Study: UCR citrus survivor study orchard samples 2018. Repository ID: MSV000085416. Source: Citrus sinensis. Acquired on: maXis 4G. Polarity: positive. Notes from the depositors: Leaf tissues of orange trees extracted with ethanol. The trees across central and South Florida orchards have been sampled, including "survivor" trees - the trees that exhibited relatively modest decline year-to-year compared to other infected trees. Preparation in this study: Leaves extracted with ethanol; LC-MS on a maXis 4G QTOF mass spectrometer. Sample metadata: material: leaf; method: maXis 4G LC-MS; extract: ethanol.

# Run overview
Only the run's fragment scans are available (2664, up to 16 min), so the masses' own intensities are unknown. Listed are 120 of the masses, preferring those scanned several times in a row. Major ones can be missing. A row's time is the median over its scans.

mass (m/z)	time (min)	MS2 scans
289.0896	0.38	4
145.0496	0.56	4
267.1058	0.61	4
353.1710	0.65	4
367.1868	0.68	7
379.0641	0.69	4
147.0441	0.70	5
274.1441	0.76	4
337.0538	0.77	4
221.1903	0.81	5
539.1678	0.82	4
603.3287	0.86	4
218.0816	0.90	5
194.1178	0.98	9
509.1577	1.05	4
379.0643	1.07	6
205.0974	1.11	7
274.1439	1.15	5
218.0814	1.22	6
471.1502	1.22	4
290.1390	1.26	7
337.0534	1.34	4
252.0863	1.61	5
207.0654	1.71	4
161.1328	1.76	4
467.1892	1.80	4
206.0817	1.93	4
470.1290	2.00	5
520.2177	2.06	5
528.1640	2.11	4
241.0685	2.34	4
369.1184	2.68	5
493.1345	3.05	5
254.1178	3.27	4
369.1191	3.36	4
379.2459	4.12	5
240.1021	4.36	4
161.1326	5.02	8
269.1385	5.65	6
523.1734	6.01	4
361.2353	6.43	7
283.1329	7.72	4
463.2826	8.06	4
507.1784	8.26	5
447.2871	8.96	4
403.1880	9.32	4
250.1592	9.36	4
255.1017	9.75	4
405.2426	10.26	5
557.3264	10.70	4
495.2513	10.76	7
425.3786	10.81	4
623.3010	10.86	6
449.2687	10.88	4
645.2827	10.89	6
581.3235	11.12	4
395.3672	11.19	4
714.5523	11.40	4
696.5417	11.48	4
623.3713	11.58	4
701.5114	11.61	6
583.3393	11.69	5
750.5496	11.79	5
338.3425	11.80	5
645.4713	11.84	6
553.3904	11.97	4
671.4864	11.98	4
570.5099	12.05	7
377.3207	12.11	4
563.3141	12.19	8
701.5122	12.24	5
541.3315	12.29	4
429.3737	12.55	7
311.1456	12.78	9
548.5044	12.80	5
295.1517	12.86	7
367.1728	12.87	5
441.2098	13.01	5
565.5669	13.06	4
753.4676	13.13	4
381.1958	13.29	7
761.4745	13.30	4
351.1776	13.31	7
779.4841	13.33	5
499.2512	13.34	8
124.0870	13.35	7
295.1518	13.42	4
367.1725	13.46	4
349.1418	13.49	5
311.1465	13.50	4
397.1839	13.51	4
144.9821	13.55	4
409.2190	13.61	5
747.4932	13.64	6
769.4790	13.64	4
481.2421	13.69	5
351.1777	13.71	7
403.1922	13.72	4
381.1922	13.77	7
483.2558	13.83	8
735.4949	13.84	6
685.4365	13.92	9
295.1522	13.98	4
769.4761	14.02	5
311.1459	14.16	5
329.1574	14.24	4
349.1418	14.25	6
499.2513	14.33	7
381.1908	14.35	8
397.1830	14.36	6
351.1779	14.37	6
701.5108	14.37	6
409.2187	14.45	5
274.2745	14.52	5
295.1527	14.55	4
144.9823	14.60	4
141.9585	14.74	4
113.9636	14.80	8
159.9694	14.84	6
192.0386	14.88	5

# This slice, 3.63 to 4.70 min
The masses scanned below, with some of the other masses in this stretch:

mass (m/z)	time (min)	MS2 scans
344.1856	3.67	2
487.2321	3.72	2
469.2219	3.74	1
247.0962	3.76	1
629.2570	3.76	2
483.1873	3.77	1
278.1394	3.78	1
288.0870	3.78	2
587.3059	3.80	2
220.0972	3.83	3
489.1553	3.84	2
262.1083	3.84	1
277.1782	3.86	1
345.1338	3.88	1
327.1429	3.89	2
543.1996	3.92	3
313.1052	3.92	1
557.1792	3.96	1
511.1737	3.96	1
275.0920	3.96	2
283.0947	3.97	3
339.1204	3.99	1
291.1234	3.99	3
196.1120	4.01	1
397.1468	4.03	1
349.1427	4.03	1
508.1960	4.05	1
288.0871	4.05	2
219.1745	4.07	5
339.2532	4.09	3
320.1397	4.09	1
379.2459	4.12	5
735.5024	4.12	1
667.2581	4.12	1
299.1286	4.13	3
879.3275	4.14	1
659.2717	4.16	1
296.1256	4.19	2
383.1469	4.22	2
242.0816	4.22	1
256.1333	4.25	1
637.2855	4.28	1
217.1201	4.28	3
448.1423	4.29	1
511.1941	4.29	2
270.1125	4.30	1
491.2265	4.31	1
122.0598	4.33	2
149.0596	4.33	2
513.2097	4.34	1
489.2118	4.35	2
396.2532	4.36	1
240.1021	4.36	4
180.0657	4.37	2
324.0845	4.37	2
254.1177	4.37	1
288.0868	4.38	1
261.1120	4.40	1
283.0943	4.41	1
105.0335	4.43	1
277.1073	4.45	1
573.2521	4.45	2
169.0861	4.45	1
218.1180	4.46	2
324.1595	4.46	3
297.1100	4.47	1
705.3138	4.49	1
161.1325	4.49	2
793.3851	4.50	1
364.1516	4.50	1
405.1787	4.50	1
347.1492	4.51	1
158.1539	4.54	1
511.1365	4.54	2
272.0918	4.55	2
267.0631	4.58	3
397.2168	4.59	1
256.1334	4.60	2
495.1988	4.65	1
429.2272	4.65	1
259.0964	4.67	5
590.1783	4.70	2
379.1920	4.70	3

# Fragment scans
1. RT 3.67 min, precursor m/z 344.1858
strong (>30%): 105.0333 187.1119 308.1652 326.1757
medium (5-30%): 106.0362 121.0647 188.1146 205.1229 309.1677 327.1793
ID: Ion formula C20H26NO4+; adduct and structure open. Class: Benzene and substituted derivatives.
Fragment ions:
105.0333 C7H5O+
121.0647 C8H9O+
187.1119 C13H15O+
205.1229 C13H17O2+
308.1652 C20H22NO2+
326.1757 C20H24NO3+

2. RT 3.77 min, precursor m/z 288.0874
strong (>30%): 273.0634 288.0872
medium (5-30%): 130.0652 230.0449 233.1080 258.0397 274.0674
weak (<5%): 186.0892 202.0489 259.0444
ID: C15H14NO5+; most likely C15H13NO5 as [M+H]+. No structure assigned. Class: Quinolines and derivatives.
Ranked candidates for C15H13NO5 [M+H]+:
Citrusinine II, COc1c(O)cc(O)c2c(=O)c3cccc(O)c3n(C)c12, p=24%
COc1c(O)cc(OC)c2c(=O)c3cccc(O)c3[nH]c12 (in silico), p=5%
not listed, p=71%
Fragment ions:
130.0652 C9H8N+
230.0449 C12H8NO4+
258.0397 C13H8NO5+
273.0634 C14H11NO5+•
288.0872 C15H14NO5+ precursor

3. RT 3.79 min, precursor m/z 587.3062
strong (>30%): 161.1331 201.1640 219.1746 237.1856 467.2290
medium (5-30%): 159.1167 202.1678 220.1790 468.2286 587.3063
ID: Tentative composition C29H47O12+. A better scan would help confirm this.
Fragment ions:
159.1167 C12H15+
161.1331 C12H17+
201.1640 C15H21+
219.1746 C15H23O+
237.1856 C15H25O2+
467.2290 C24H35O9+
587.3063 C29H47O12+ precursor

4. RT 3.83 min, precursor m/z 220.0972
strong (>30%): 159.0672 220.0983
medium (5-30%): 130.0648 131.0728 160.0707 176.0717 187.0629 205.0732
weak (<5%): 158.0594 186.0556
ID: Level 3: C10H10O3 | [M+CH3CN+H]+ | 3-ethyl-6-hydroxyphthalide or isomer | CCC1OC(=O)c2cc(O)ccc21. (Organoheterocyclic compounds > Benzofurans).
Fragment ions:
130.0648 C9H8N+
131.0728 C9H9N+•
158.0594 C10H8NO+
159.0672 C10H9NO+•
186.0556 C11H8NO2+
187.0629 C11H9NO2+•
205.0732 C11H11NO3+•
220.0983 C12H14NO3+ precursor

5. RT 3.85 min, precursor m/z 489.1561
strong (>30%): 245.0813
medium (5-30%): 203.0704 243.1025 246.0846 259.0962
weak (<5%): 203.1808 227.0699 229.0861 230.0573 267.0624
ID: Ion formula C28H25O8+; adduct and structure open. Class: Coumarins and derivatives.
Fragment ions:
203.0704 C12H11O3+
245.0813 C14H13O4+
259.0962 C15H15O4+

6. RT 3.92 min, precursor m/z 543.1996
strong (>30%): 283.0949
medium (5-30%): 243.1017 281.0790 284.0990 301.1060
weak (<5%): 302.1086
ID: Ion formula C30H32NaO8+; adduct and structure open.
Fragment ions:
243.1017 C15H15O3+
281.0790 C15H14NaO4+
283.0949 C15H16NaO4+
301.1060 C17H17O5+

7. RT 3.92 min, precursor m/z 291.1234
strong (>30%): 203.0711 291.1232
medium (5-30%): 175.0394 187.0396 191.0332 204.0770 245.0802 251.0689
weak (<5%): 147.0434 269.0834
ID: C16H19O5+; most likely C16H18O5 as [M+H]+. No structure assigned. Class: Coumarins and derivatives.
Ranked candidates for C16H18O5 [M+H]+:
CCOC1c2c(ccc3ccc(=O)oc23)OC(C)(C)C1O, p=46%
not listed, p=54%
Fragment ions:
147.0434 C9H7O2+
175.0394 C10H7O3+
187.0396 C11H7O3+
191.0332 C10H7O4+
203.0711 C12H11O3+
245.0802 C14H13O4+
291.1232 C16H19O5+ precursor

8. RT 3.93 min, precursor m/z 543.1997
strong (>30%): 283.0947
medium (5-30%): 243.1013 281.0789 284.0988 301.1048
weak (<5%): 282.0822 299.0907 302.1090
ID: Ion formula C30H32NaO8+; adduct and structure open.
Fragment ions:
243.1013 C15H15O3+
281.0789 C15H14NaO4+
283.0947 C15H16NaO4+
301.1048 C15H18NaO5+

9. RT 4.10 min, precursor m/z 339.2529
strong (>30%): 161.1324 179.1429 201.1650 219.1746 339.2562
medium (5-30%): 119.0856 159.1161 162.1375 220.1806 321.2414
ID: C20H35O4+; most likely C20H34O4 as [M+H]+. No structure assigned.
Fragment ions:
119.0856 C9H11+
159.1161 C12H15+
161.1324 C12H17+
179.1429 C12H19O+
219.1746 C15H23O+
321.2414 C20H33O3+
339.2562 C20H35O4+ precursor

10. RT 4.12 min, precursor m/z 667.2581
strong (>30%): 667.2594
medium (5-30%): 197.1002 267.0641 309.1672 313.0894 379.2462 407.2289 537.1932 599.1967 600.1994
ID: Mass differences fit C5H8 to 599.1967. No confident formula. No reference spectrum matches.

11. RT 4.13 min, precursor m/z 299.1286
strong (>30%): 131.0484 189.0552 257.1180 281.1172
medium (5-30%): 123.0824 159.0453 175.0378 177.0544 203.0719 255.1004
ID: Tentative composition C18H19O4+. A better scan would help confirm this.
Fragment ions:
131.0484 C9H7O+
177.0544 C10H9O3+
189.0552 C11H9O3+
257.1180 C16H17O3+
281.1172 C18H17O3+

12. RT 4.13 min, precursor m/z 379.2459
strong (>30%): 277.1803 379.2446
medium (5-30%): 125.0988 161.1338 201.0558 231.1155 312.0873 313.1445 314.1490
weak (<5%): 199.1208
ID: Tentative composition C20H36NaO5+. A better scan would help confirm this.

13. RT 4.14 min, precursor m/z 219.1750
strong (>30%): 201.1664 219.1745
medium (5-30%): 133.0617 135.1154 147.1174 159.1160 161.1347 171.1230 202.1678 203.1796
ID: Ion formula C15H23O+; adduct and structure open.

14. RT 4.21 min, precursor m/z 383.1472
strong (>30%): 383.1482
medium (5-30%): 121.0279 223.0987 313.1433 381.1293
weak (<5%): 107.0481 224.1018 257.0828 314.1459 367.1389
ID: Tentative composition C20H24NaO6+. A better scan would help confirm this.

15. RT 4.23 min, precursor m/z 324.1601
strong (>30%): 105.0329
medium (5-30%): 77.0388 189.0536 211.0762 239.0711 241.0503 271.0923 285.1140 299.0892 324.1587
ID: Tentative composition C20H22NO3+. Another ion of the same compound would help confirm this.
Fragment ions:
77.0388 C6H5+
105.0329 C7H5O+
189.0536 C11H9O3+
211.0762 C14H11O2+
239.0711 C15H11O3+
324.1587 C20H22NO3+ precursor

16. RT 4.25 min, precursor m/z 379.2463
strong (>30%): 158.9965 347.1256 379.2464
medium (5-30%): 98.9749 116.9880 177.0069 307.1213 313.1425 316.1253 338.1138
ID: Tentative composition C20H36NaO5+. A better scan would help confirm this. Some main peaks are unassigned, so the spectrum may be mixed.

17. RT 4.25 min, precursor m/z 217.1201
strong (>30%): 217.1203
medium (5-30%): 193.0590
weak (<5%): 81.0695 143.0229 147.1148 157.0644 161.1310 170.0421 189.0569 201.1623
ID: Ion formula C12H18NaO2+; adduct and structure open. Another ion of the same compound would help confirm this.

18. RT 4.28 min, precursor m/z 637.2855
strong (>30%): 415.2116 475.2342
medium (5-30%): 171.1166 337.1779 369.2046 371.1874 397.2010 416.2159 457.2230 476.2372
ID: C32H45O13+; most likely C32H44O13 as [M+H]+. No structure assigned.
Fragment ions:
171.1166 C13H15+
369.2046 C23H29O4+
397.2010 C24H29O5+
415.2116 C24H31O6+
457.2230 C26H33O7+
475.2342 C26H35O8+

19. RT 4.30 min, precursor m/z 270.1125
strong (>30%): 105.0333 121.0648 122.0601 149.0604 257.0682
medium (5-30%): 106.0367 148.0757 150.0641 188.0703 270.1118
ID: C16H16NO3+; most likely C16H15NO3 as [M+H]+. No structure assigned.
Fragment ions:
105.0333 C7H5O+
121.0648 C8H9O+
122.0601 C7H8NO+
148.0757 C9H10NO+
149.0604 C9H9O2+
188.0703 C11H10NO2+
270.1118 C16H16NO3+ precursor

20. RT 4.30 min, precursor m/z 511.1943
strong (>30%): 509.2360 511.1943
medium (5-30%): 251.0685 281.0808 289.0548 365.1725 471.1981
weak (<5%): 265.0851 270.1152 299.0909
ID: Tentative composition C26H32NaO9+.
Fragment ions:
251.0685 C14H12NaO3+
265.0851 C17H13O3+
281.0808 C17H13O4+
289.0548 C11H13O9+
299.0909 C17H15O5+
365.1725 C21H26NaO4+
511.1943 C26H32NaO9+ precursor

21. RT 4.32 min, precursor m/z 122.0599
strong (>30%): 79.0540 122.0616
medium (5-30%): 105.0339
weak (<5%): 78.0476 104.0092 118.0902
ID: Mass differences fit NH3 to 105.0339, HNCO to 79.0540. Tentative formulas, best first: C7H8NO+ 0.83. Under C7H8NO+: fragments: 105.0339 C7H5O+, 79.0540 C6H7+. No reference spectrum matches.

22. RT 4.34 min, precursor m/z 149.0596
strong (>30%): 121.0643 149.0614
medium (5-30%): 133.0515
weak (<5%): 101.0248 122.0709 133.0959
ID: Mass differences fit CO to 121.0643. Tentative formulas, best first: C9H9O2+ 0.75. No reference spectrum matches.

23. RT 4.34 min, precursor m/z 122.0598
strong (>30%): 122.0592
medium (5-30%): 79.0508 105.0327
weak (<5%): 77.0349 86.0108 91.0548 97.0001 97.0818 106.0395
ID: Ion formula C7H8NO+; adduct and structure open. Class: Benzene and substituted derivatives. A better scan would help confirm this.
Fragment ions:
105.0327 C7H5O+
122.0592 C7H8NO+ precursor

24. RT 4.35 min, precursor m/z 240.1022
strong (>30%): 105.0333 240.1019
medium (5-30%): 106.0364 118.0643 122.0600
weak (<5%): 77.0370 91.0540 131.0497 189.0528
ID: C15H14NO2+; most likely C15H13NO2 as [M+H]+. No structure assigned.
Fragment ions:
105.0333 C7H5O+
118.0643 C8H8N+
122.0600 C7H8NO+
240.1019 C15H14NO2+ precursor

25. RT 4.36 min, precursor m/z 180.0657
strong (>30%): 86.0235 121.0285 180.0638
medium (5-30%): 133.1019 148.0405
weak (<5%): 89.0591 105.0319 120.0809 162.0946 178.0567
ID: Tentative formulas, best first: C9H10NO3+ 0.90. Top candidate: [M+H]+ of C9H9NO3. Under C9H10NO3+: assigned product ions: 121.0285 C7H5O2+, 86.0235 C3H4NO2+. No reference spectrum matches.

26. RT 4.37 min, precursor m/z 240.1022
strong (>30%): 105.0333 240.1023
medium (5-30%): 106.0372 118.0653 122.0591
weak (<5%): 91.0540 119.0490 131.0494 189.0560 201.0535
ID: Tentative composition C15H14NO2+. A better scan would help confirm this.
Fragment ions:
105.0333 C7H5O+
118.0653 C8H8N+
122.0591 C7H8NO+
240.1023 C15H14NO2+ precursor

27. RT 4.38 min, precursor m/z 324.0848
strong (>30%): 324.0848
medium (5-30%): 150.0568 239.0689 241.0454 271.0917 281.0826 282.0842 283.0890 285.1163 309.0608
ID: Tentative composition C16H15NNaO5+. A better scan would help confirm this.

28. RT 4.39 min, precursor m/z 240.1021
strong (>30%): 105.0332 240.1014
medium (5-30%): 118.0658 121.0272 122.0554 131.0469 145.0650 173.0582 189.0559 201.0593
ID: Tentative composition C15H14NO2+. A better scan would help confirm this.
Fragment ions:
105.0332 C7H5O+
118.0658 C8H8N+
145.0650 C10H9O+
240.1014 C15H14NO2+ precursor

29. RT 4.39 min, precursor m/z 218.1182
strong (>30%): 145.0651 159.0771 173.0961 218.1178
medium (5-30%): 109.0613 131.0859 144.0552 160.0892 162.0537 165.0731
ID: C13H16NO2+; most likely C13H15NO2 as [M+H]+. No structure assigned.

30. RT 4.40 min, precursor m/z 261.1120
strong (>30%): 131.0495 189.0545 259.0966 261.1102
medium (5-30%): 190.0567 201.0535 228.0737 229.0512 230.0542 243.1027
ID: Tentative formulas, best first: C15H17O4+ 0.85. Under C15H17O4+: assigned ions: 189.0545 C11H9O3+, 131.0495 C9H7O+. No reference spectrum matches.

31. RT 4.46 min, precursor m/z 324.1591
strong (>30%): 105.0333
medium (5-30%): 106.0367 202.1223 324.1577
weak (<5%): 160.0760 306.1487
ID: Tentative composition C20H22NO3+.
Fragment ions:
105.0333 C7H5O+
160.0760 C10H10NO+
202.1223 C13H16NO+
324.1577 C20H22NO3+ precursor

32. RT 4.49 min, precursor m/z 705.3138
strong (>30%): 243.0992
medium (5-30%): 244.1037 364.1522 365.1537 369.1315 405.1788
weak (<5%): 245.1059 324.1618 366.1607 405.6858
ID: No confident formula. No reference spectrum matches.

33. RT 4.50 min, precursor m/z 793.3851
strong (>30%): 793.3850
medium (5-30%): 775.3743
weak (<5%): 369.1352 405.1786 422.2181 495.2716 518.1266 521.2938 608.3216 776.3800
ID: Mass differences fit H2O to 775.3743. No confident formula. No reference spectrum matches.

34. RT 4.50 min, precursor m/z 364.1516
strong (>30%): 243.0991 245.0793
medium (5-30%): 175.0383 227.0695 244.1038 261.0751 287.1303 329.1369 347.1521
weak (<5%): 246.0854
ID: Tentative composition C20H23NNaO4+. A better scan would help confirm this.
Fragment ions:
175.0383 C10H7O3+
227.0695 C14H11O3+
243.0991 C13H16NaO3+

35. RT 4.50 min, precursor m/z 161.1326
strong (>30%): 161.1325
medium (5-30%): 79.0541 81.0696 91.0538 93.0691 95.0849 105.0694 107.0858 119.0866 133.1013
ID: Ion formula C12H17+; adduct and structure open.
Fragment ions:
79.0541 C6H7+
81.0696 C6H9+
91.0538 C7H7+
93.0691 C7H9+
95.0849 C7H11+
105.0694 C8H9+
107.0858 C8H11+
133.1013 C10H13+
161.1325 C12H17+ precursor

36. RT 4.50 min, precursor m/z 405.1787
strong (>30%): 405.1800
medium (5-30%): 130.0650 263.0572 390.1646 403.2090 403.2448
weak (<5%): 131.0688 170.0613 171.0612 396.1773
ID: Tentative composition C22H26N2NaO4+.

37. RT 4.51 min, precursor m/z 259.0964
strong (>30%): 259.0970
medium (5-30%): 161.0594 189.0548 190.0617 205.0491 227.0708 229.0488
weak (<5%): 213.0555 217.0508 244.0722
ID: Ion formula C15H15O4+; adduct and structure open.
Fragment ions:
161.0594 C10H9O2+
189.0548 C11H9O3+
190.0617 C11H10O3+•
205.0491 C11H9O4+
227.0708 C14H11O3+
229.0488 C13H9O4+
244.0722 C14H12O4+•
259.0970 C15H15O4+ precursor

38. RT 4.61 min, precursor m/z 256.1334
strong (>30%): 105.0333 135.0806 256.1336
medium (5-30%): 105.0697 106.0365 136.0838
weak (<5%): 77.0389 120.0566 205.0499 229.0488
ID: Ion formula C16H18NO2+; adduct and structure open. Class: Benzene and substituted derivatives.
Fragment ions:
105.0333 C7H5O+
105.0697 C8H9+
135.0806 C9H11O+
256.1336 C16H18NO2+ precursor

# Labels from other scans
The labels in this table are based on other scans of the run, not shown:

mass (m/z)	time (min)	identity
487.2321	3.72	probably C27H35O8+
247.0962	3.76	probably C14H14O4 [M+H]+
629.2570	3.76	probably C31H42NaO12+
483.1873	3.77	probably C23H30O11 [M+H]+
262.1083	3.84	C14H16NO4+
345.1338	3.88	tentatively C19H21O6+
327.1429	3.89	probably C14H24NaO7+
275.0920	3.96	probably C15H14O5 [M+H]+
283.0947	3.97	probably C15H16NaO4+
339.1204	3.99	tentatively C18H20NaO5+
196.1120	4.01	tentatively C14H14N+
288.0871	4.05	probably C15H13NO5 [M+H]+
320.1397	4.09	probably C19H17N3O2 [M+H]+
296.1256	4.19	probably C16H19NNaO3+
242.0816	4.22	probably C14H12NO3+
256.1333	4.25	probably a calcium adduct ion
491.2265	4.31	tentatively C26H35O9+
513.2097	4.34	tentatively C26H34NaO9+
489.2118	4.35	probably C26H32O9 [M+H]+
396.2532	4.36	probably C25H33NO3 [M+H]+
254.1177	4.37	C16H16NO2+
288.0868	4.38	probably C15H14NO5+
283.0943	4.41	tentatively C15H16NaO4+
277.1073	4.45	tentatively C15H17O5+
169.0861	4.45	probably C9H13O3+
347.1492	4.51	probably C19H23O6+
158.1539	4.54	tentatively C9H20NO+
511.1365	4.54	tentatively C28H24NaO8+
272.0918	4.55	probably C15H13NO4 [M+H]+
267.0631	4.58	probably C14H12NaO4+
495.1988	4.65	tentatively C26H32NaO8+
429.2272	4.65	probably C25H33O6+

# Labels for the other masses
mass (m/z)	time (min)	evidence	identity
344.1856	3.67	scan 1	C20H26NO4+
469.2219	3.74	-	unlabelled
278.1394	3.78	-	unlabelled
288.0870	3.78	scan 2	probably C15H13NO5 [M+H]+
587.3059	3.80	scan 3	tentatively C29H47O12+
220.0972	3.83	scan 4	tentatively 3-ethyl-6-hydroxyphthalide or an isomer, C10H10O3 [M+CH3CN+H]+
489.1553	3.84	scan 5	C28H25O8+
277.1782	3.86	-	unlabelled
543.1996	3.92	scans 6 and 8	C30H32NaO8+
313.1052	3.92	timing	probably [M+Na]+ of the molecule that gives 291.1234 (C16H18O5)
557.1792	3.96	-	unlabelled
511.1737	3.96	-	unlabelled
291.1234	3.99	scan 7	probably C16H18O5 [M+H]+
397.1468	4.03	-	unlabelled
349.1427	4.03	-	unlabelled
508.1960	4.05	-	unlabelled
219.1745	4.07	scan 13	probably C15H23O+
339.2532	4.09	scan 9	probably C20H34O4 [M+H]+
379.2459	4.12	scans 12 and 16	tentatively C20H36NaO5+
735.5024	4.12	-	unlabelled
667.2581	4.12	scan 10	unlabelled
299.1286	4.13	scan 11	tentatively C18H19O4+
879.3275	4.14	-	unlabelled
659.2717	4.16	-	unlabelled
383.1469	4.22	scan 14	tentatively C20H24NaO6+
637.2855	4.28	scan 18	probably C32H44O13 [M+H]+
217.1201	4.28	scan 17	probably C12H18NaO2+
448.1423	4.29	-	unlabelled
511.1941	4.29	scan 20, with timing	probably [M+Na]+ of the molecule that gives 489.2118 (C26H32O9)
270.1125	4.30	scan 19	probably C16H15NO3 [M+H]+
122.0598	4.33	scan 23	probably C7H8NO+
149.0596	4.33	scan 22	unlabelled
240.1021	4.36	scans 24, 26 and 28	probably C15H13NO2 [M+H]+
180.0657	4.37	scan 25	unlabelled
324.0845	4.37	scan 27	tentatively C16H15NNaO5+
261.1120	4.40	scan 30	unlabelled
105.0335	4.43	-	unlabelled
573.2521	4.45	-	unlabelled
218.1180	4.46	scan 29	probably C13H15NO2 [M+H]+
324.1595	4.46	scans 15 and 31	tentatively C20H22NO3+
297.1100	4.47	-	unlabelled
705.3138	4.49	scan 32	unlabelled
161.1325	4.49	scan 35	C12H17+
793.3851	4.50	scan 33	unlabelled
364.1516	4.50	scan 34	tentatively C20H23NNaO4+
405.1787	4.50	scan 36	tentatively C22H26N2NaO4+
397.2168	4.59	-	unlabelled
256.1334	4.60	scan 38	C16H18NO2+
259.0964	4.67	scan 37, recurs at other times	C15H15O4+ (perhaps background, or a peak's tail)
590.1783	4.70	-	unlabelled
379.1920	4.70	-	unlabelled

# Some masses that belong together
- At 3.99 min, 2 masses probably come from one molecule, C16H18O5: 291.1234 [M+H]+ and 313.1052 [M+Na]+.
- At 4.35 min, 2 masses probably come from one molecule, C26H32O9: 489.2118 [M+H]+ and 511.1941 [M+Na]+.